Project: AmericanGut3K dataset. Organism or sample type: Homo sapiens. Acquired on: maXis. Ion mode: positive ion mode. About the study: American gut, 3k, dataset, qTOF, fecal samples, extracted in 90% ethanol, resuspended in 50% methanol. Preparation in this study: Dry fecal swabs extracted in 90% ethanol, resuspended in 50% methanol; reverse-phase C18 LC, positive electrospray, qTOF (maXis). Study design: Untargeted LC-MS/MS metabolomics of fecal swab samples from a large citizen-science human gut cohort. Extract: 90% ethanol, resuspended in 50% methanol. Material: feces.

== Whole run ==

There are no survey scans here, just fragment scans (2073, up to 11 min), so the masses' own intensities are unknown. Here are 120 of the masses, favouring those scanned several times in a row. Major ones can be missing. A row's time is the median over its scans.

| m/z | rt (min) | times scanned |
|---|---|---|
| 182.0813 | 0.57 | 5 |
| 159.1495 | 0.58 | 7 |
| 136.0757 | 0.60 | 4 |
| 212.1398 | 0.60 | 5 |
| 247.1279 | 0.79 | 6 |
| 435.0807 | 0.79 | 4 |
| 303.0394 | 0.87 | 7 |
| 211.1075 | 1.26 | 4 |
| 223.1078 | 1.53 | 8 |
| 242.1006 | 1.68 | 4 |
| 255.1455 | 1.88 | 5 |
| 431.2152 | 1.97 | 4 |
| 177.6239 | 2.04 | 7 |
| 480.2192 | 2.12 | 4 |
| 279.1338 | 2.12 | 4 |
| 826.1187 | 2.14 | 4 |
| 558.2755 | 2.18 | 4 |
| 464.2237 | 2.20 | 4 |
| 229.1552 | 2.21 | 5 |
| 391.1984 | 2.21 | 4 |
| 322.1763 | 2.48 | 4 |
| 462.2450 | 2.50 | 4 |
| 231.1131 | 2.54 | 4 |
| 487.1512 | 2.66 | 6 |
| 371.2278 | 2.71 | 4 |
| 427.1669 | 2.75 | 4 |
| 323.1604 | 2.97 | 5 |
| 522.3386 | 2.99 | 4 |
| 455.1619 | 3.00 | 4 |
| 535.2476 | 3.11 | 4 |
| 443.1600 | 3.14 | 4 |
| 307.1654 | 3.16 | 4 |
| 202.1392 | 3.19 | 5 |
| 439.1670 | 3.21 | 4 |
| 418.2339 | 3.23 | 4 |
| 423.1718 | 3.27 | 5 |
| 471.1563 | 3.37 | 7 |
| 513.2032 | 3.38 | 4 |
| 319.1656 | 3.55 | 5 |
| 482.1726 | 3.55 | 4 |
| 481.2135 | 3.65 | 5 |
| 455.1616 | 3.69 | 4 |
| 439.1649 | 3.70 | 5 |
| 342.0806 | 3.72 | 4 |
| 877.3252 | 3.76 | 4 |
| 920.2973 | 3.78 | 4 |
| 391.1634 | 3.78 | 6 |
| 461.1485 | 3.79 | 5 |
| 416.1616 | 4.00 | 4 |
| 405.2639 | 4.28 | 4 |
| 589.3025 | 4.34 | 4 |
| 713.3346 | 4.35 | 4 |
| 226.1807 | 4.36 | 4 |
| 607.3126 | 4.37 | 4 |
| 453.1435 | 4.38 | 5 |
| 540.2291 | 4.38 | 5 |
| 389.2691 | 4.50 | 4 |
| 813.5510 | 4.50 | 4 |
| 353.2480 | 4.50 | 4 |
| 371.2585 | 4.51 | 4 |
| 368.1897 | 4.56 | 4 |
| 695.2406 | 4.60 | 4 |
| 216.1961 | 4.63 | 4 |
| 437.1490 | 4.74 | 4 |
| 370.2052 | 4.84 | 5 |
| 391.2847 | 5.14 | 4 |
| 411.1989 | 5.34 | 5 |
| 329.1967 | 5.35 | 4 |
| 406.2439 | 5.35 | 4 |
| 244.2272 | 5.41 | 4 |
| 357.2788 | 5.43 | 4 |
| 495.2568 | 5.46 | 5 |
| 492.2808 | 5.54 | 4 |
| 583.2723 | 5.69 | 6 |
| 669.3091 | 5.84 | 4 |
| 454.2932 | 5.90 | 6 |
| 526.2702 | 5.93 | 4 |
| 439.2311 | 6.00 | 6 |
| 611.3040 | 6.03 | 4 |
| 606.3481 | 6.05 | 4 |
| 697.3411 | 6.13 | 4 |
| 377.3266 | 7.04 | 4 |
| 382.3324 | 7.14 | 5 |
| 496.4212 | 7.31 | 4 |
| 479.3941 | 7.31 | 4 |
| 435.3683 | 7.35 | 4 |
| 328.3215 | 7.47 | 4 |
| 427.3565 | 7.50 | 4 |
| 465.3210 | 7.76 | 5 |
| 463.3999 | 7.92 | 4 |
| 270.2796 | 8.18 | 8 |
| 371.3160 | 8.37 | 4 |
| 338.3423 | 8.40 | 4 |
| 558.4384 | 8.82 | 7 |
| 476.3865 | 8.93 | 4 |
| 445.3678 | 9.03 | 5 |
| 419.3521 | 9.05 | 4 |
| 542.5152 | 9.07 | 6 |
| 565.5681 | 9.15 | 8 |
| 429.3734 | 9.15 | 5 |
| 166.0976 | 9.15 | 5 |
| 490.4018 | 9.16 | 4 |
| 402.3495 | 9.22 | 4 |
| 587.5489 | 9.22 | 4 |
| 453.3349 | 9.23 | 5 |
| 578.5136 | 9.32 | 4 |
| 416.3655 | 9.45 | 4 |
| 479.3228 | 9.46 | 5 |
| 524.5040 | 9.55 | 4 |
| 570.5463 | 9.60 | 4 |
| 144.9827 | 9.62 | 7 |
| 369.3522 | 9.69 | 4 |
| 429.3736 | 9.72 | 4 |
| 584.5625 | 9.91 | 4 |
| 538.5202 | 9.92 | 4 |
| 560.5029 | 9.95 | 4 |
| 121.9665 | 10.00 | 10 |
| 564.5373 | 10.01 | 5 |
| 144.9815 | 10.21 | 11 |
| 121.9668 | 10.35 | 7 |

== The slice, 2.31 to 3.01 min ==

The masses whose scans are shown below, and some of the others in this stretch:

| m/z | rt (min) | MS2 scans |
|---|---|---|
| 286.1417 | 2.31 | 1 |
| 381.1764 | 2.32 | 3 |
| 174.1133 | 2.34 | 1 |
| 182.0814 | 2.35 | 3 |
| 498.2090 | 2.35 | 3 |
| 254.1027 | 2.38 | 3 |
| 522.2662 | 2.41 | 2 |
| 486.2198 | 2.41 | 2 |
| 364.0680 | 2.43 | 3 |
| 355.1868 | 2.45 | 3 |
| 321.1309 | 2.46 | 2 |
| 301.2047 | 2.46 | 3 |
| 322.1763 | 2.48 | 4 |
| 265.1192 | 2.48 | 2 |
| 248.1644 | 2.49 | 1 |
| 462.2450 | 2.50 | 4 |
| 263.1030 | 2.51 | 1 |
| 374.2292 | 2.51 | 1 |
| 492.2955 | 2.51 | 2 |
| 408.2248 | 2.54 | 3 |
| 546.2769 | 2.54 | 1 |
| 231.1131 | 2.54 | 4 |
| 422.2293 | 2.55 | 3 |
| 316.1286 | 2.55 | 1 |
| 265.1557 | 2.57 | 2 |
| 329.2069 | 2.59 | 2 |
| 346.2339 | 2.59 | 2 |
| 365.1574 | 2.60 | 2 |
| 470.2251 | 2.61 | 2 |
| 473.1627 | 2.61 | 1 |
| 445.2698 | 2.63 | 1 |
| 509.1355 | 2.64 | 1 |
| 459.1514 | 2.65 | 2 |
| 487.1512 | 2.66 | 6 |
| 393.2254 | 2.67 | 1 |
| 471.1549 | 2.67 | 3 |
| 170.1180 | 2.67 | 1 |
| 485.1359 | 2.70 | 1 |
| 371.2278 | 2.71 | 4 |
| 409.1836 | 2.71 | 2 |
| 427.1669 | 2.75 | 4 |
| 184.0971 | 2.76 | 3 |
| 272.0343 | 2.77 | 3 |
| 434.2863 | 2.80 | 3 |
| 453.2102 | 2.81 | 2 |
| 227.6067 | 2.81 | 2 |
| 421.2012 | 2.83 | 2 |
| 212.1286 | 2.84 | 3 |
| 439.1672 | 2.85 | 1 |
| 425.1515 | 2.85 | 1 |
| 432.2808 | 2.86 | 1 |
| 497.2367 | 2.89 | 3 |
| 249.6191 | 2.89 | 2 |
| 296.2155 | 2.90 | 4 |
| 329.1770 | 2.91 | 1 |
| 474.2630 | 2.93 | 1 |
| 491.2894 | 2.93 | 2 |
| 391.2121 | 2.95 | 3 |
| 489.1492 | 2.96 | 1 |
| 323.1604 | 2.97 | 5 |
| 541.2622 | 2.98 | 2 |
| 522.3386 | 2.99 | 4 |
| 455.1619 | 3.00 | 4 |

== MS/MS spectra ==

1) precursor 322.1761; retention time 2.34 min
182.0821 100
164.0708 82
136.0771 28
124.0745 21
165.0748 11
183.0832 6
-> C16H24N3O4+; most likely C16H23N3O4 as [M+H]+. No structure assigned. This scan alone may not settle the call. (p = 0.74)

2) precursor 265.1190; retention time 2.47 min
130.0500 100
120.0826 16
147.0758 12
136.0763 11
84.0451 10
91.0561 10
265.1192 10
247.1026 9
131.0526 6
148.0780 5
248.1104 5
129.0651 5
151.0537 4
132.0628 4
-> Neutral losses: C5H7NO3 to 136.0763. [M+H]+ of C13H16N2O4, probably Phenylacetylglutamine, NC(=O)CCC(NC(=O)Cc1ccccc1)C(=O)O. (p = 0.85). Class: Carboxylic acids and derivatives. This scan alone may not settle the call.
Possible structures for C13H16N2O4 [M+H]+ (probability):
  Phenylacetylglutamine, NC(=O)CCC(NC(=O)Cc1ccccc1)C(=O)O 85%
  not listed 15%

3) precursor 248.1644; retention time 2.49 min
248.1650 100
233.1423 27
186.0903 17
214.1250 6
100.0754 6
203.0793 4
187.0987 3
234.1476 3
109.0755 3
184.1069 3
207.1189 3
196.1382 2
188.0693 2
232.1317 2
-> Best ion formula, uncertain: C15H22NO2+. (p = 0.86)

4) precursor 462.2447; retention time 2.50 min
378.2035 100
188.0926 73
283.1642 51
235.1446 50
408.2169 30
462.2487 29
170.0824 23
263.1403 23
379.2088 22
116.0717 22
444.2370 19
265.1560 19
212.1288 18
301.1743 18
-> Assigned product ions: 378.2035 C19H28N3O5+, 283.1642 C14H23N2O4+, 265.1560 C14H21N2O3+, 235.1446 C13H19N2O2+, 188.0926 C8H14NO4+, 116.0717 C5H10NO2+. C20H36N3O9+; most likely C20H35N3O9 as [M+H]+. No structure assigned. (p = 0.84).
Possible structures for C20H35N3O9 [M+H]+ (probability):
  CC(C)CC(NC(=O)C(C)NCC(=O)C(O)C(O)C(O)CO)C(=O)N1CCCC1C(=O)O (in silico) 11%
  CCC(C)C(NC(=O)C(C)NCC(=O)C(O)C(O)C(O)CO)C(=O)N1CCCC1C(=O)O (in silico) 4%
  not listed 85%

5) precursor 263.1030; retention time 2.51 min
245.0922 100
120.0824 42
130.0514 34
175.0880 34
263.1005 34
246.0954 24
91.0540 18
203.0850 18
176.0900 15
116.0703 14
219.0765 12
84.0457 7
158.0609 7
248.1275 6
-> Neutral losses: H2O to 245.0922. Ion formula C13H15N2O4+; adduct and structure open. This scan alone may not settle the call.

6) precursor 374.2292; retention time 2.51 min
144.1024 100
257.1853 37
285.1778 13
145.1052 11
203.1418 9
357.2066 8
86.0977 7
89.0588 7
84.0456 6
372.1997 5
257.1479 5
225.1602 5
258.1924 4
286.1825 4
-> Fragments: 257.1853 C13H25N2O3+, 225.1602 C12H21N2O2+, 144.1024 C7H14NO2+. Ion formula C17H32N3O6+; adduct and structure open. (p = 0.94)

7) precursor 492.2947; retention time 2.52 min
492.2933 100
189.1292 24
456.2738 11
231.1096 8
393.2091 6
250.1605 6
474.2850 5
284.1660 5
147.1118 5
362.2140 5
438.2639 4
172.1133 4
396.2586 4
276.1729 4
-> Neutral losses: H2O to 474.2850, 2 H2O to 456.2738, 3 H2O to 438.2639. Best ion formula, uncertain: C27H42NO7+.

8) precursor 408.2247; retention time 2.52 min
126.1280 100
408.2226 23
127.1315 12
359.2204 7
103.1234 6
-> By mass alone: 126.1280 C8H16N+, 103.1234 C5H15N2+. Formula: undetermined. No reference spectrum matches.

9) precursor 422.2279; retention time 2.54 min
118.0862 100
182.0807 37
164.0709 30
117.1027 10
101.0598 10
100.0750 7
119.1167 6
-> By mass alone: 118.0862 C5H12NO2+, 117.1027 C5H13N2O+, 101.0598 C5H9O2+. Formula: undetermined. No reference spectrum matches.

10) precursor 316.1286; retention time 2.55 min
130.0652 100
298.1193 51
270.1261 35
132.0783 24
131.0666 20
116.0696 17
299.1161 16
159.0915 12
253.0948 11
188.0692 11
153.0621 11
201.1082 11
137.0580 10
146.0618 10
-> Neutral losses: H2O to 298.1193. Fragments: 298.1193 C16H16N3O3+, 159.0915 C10H11N2+, 130.0652 C9H8N+. C16H18N3O4+; most likely C16H17N3O4 as [M+H]+. No structure assigned. (p = 0.76). Class: Carboxylic acids and derivatives.
Possible structures for C16H17N3O4 [M+H]+ (probability):
  PyroGlu-Trp, O=C1CCC(C(=O)NC(Cc2c[nH]c3ccccc23)C(=O)O)N1 19%
  not listed 81%

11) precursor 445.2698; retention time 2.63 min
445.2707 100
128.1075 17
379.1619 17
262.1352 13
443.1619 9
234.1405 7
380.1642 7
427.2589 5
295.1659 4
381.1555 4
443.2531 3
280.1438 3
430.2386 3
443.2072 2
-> Neutral losses: H2O to 427.2589. By mass alone: 128.1075 C7H14NO+. Formula: undetermined. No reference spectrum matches.

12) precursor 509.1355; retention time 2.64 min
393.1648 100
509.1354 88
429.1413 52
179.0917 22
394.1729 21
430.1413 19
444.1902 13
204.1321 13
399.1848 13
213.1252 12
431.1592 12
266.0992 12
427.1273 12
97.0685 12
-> Formula candidates: C24H26N2NaO7S+, score 0.10. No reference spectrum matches.

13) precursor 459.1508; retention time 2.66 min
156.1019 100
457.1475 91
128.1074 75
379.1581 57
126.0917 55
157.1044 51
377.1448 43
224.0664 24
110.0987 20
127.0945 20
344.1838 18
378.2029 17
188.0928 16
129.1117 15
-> By mass alone: 128.1074 C7H14NO+, 126.0917 C7H12NO+. Formula: undetermined. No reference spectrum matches.

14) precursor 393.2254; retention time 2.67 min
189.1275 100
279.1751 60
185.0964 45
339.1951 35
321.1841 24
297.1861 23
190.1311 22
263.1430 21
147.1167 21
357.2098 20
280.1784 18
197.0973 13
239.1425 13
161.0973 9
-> Neutral losses: 3 H2O to 339.1951. By mass alone: 147.1167 C11H15+. Formula: undetermined. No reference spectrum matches.

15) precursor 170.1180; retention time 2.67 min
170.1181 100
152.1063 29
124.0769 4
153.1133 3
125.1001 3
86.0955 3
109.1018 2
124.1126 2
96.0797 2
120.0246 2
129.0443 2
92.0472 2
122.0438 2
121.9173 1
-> Neutral losses: C2H6O to 124.0769. Assigned product ions: 152.1063 C9H14NO+, 124.1126 C8H14N+, 109.1018 C8H13+. C9H16NO2+; most likely C9H15NO2 as [M+H]+. No structure assigned. (p = 0.75).
Possible structures for C9H15NO2 [M+H]+ (probability):
  8a-hydroxy-8-methyl-1,2,5,6,7,8-hexahydroindolizin-3-one, CC1CCCN2C(=O)CCC12O 11%
  CC1C(=O)N2CCCC2C1CO 3%
  not listed 86%

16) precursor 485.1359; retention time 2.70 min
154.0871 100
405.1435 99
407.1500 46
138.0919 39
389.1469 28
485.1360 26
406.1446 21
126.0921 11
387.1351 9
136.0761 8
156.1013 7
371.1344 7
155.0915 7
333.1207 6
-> Reads as metal adduct ion. (p = 0.54)

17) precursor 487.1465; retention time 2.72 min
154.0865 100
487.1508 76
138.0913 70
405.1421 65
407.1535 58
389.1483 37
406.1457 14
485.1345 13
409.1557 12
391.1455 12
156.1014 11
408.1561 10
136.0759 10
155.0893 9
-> By mass alone: 154.0865 C8H12NO2+, 136.0759 C8H10NO+. Formula: undetermined. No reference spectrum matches.

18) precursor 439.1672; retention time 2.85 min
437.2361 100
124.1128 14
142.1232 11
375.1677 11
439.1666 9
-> By mass alone: 142.1232 C8H16NO+, 124.1128 C8H14N+. Formula: undetermined. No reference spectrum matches.

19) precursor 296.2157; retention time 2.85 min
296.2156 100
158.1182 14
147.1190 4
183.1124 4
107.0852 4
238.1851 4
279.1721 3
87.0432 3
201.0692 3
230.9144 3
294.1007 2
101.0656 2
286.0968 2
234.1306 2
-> By mass alone: 107.0852 C8H11+. Formula: undetermined. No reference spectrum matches.

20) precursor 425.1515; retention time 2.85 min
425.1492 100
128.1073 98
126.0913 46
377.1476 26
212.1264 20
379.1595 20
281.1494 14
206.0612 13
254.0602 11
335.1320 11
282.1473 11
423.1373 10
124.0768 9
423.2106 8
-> Neutral losses: CH4S to 377.1476. By mass alone: 128.1073 C7H14NO+. Formula: undetermined. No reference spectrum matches.

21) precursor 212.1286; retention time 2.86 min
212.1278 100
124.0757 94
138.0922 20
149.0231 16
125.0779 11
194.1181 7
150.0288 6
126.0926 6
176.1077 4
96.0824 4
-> Best ion formula, uncertain: C11H18NO3+. This scan alone may not settle the call. (p = 0.82)

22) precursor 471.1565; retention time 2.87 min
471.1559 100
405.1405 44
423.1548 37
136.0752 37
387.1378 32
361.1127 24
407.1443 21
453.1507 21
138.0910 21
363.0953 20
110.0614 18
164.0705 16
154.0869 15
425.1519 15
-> Neutral losses: CH2O2 to 425.1519, CH4S to 423.1548. By mass alone: 154.0869 C8H12NO2+. Formula: undetermined. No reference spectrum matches.

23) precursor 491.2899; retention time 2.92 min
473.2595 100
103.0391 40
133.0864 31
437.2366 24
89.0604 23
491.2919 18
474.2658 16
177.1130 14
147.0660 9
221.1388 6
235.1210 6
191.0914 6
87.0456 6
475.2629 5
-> By mass alone: 133.0864 C6H13O3+, 103.0391 C4H7O3+, 89.0604 C4H9O2+. Often a marker: 133.0864 (polyethylene glycol unit), 89.0604 (polyethylene glycol unit); isomers are possible. Formula: undetermined. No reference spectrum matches.

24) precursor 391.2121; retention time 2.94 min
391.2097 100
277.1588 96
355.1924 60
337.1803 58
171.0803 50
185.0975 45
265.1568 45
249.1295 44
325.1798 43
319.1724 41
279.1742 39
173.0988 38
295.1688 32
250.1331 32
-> Neutral losses: 2 H2O to 355.1924, 3 H2O to 337.1803. Ion formula C22H31O6+; adduct and structure open. This scan alone may not settle the call.

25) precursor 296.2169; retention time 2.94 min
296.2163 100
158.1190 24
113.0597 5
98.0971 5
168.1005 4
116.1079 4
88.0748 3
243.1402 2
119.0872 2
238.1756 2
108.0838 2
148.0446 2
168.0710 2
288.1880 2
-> By mass alone: 98.0971 C6H12N+. Formula: undetermined. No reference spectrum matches.

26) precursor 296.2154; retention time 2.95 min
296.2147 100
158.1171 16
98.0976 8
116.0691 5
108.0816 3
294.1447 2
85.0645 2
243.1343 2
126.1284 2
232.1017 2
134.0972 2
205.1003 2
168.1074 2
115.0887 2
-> By mass alone: 134.0972 C9H12N+, 126.1284 C8H16N+, 108.0816 C7H10N+. Formula: undetermined. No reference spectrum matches.

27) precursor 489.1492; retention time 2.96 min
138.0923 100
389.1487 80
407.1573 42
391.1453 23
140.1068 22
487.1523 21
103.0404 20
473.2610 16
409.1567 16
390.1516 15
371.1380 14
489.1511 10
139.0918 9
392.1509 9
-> By mass alone: 138.0923 C8H12NO+. Formula: undetermined. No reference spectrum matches.

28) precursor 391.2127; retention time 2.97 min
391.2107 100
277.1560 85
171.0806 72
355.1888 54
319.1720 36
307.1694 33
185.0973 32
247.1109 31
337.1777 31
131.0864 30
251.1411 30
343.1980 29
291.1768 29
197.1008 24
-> Best ion formula, uncertain: C22H31O6+.

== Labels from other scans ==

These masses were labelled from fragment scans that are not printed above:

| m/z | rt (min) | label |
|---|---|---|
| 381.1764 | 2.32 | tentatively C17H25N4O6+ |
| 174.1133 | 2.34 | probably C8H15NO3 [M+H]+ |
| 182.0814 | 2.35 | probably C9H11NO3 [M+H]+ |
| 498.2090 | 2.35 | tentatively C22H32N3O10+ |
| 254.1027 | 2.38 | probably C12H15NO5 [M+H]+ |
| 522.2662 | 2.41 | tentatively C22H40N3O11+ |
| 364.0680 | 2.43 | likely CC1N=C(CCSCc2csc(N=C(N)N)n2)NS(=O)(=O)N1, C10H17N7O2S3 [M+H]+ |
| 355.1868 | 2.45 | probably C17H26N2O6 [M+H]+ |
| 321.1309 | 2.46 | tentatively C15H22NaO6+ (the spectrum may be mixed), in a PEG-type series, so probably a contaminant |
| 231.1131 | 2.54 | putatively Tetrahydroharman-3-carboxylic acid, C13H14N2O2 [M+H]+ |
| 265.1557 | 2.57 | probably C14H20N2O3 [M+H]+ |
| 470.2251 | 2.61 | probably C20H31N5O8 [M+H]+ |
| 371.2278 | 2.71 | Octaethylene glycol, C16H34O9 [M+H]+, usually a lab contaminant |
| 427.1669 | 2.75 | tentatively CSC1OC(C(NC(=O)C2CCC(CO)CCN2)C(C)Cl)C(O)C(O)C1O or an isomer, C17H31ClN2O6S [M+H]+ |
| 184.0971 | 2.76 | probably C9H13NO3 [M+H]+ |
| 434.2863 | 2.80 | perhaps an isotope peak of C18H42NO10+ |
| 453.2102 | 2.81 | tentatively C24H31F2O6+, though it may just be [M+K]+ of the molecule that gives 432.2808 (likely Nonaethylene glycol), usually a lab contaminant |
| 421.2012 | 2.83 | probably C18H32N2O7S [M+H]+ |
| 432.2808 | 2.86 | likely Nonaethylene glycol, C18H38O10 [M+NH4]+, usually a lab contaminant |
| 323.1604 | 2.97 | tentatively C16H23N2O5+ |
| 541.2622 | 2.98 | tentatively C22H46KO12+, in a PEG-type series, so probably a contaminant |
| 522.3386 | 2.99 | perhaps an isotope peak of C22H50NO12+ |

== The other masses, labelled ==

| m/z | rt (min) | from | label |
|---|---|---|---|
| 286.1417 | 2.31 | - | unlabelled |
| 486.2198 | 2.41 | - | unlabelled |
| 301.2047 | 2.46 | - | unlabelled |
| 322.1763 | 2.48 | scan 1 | probably C16H23N3O4 [M+H]+ |
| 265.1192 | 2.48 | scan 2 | likely Phenylacetylglutamine, C13H16N2O4 [M+H]+ |
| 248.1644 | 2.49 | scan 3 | tentatively C15H22NO2+ |
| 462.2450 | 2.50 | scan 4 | probably C20H35N3O9 [M+H]+ |
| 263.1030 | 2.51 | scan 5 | probably C13H15N2O4+ |
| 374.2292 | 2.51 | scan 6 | C17H32N3O6+ |
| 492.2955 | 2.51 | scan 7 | tentatively C27H42NO7+ |
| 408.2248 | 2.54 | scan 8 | unlabelled |
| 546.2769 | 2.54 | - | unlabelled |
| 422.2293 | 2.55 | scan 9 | unlabelled |
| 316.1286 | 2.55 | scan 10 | probably C16H17N3O4 [M+H]+ |
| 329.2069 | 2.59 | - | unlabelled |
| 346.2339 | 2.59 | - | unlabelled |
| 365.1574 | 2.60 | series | likely an ethoxylated polymer, one of a series 44.026 Da apart in neutral mass |
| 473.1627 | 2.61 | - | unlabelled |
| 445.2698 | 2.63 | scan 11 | unlabelled |
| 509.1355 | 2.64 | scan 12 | unlabelled |
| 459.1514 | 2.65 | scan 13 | unlabelled |
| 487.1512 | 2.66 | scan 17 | unlabelled |
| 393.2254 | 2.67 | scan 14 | unlabelled |
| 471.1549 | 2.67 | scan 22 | unlabelled |
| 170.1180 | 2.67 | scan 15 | probably C9H15NO2 [M+H]+ |
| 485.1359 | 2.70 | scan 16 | probably a metal adduct ion |
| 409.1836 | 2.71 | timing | probably [M+K]+ of the molecule that gives 371.2278 (Octaethylene glycol), usually a lab contaminant |
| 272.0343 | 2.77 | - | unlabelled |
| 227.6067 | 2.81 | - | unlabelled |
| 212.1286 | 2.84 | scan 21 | tentatively C11H18NO3+ |
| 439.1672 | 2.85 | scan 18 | unlabelled |
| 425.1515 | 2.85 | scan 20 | unlabelled |
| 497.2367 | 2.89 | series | likely an ethoxylated polymer, one of a series 44.026 Da apart in neutral mass |
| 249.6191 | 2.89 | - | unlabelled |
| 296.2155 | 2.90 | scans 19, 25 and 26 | unlabelled |
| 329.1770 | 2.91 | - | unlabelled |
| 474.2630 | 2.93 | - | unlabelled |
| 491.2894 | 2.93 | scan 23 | unlabelled |
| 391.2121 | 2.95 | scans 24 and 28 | probably C22H31O6+ |
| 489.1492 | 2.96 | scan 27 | unlabelled |
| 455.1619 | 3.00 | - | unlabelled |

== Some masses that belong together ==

- At 2.71 min, 2 masses probably come from one molecule, Octaethylene glycol (C16H34O9), usually a lab contaminant: 371.2278 [M+H]+ and 409.1836 [M+K]+.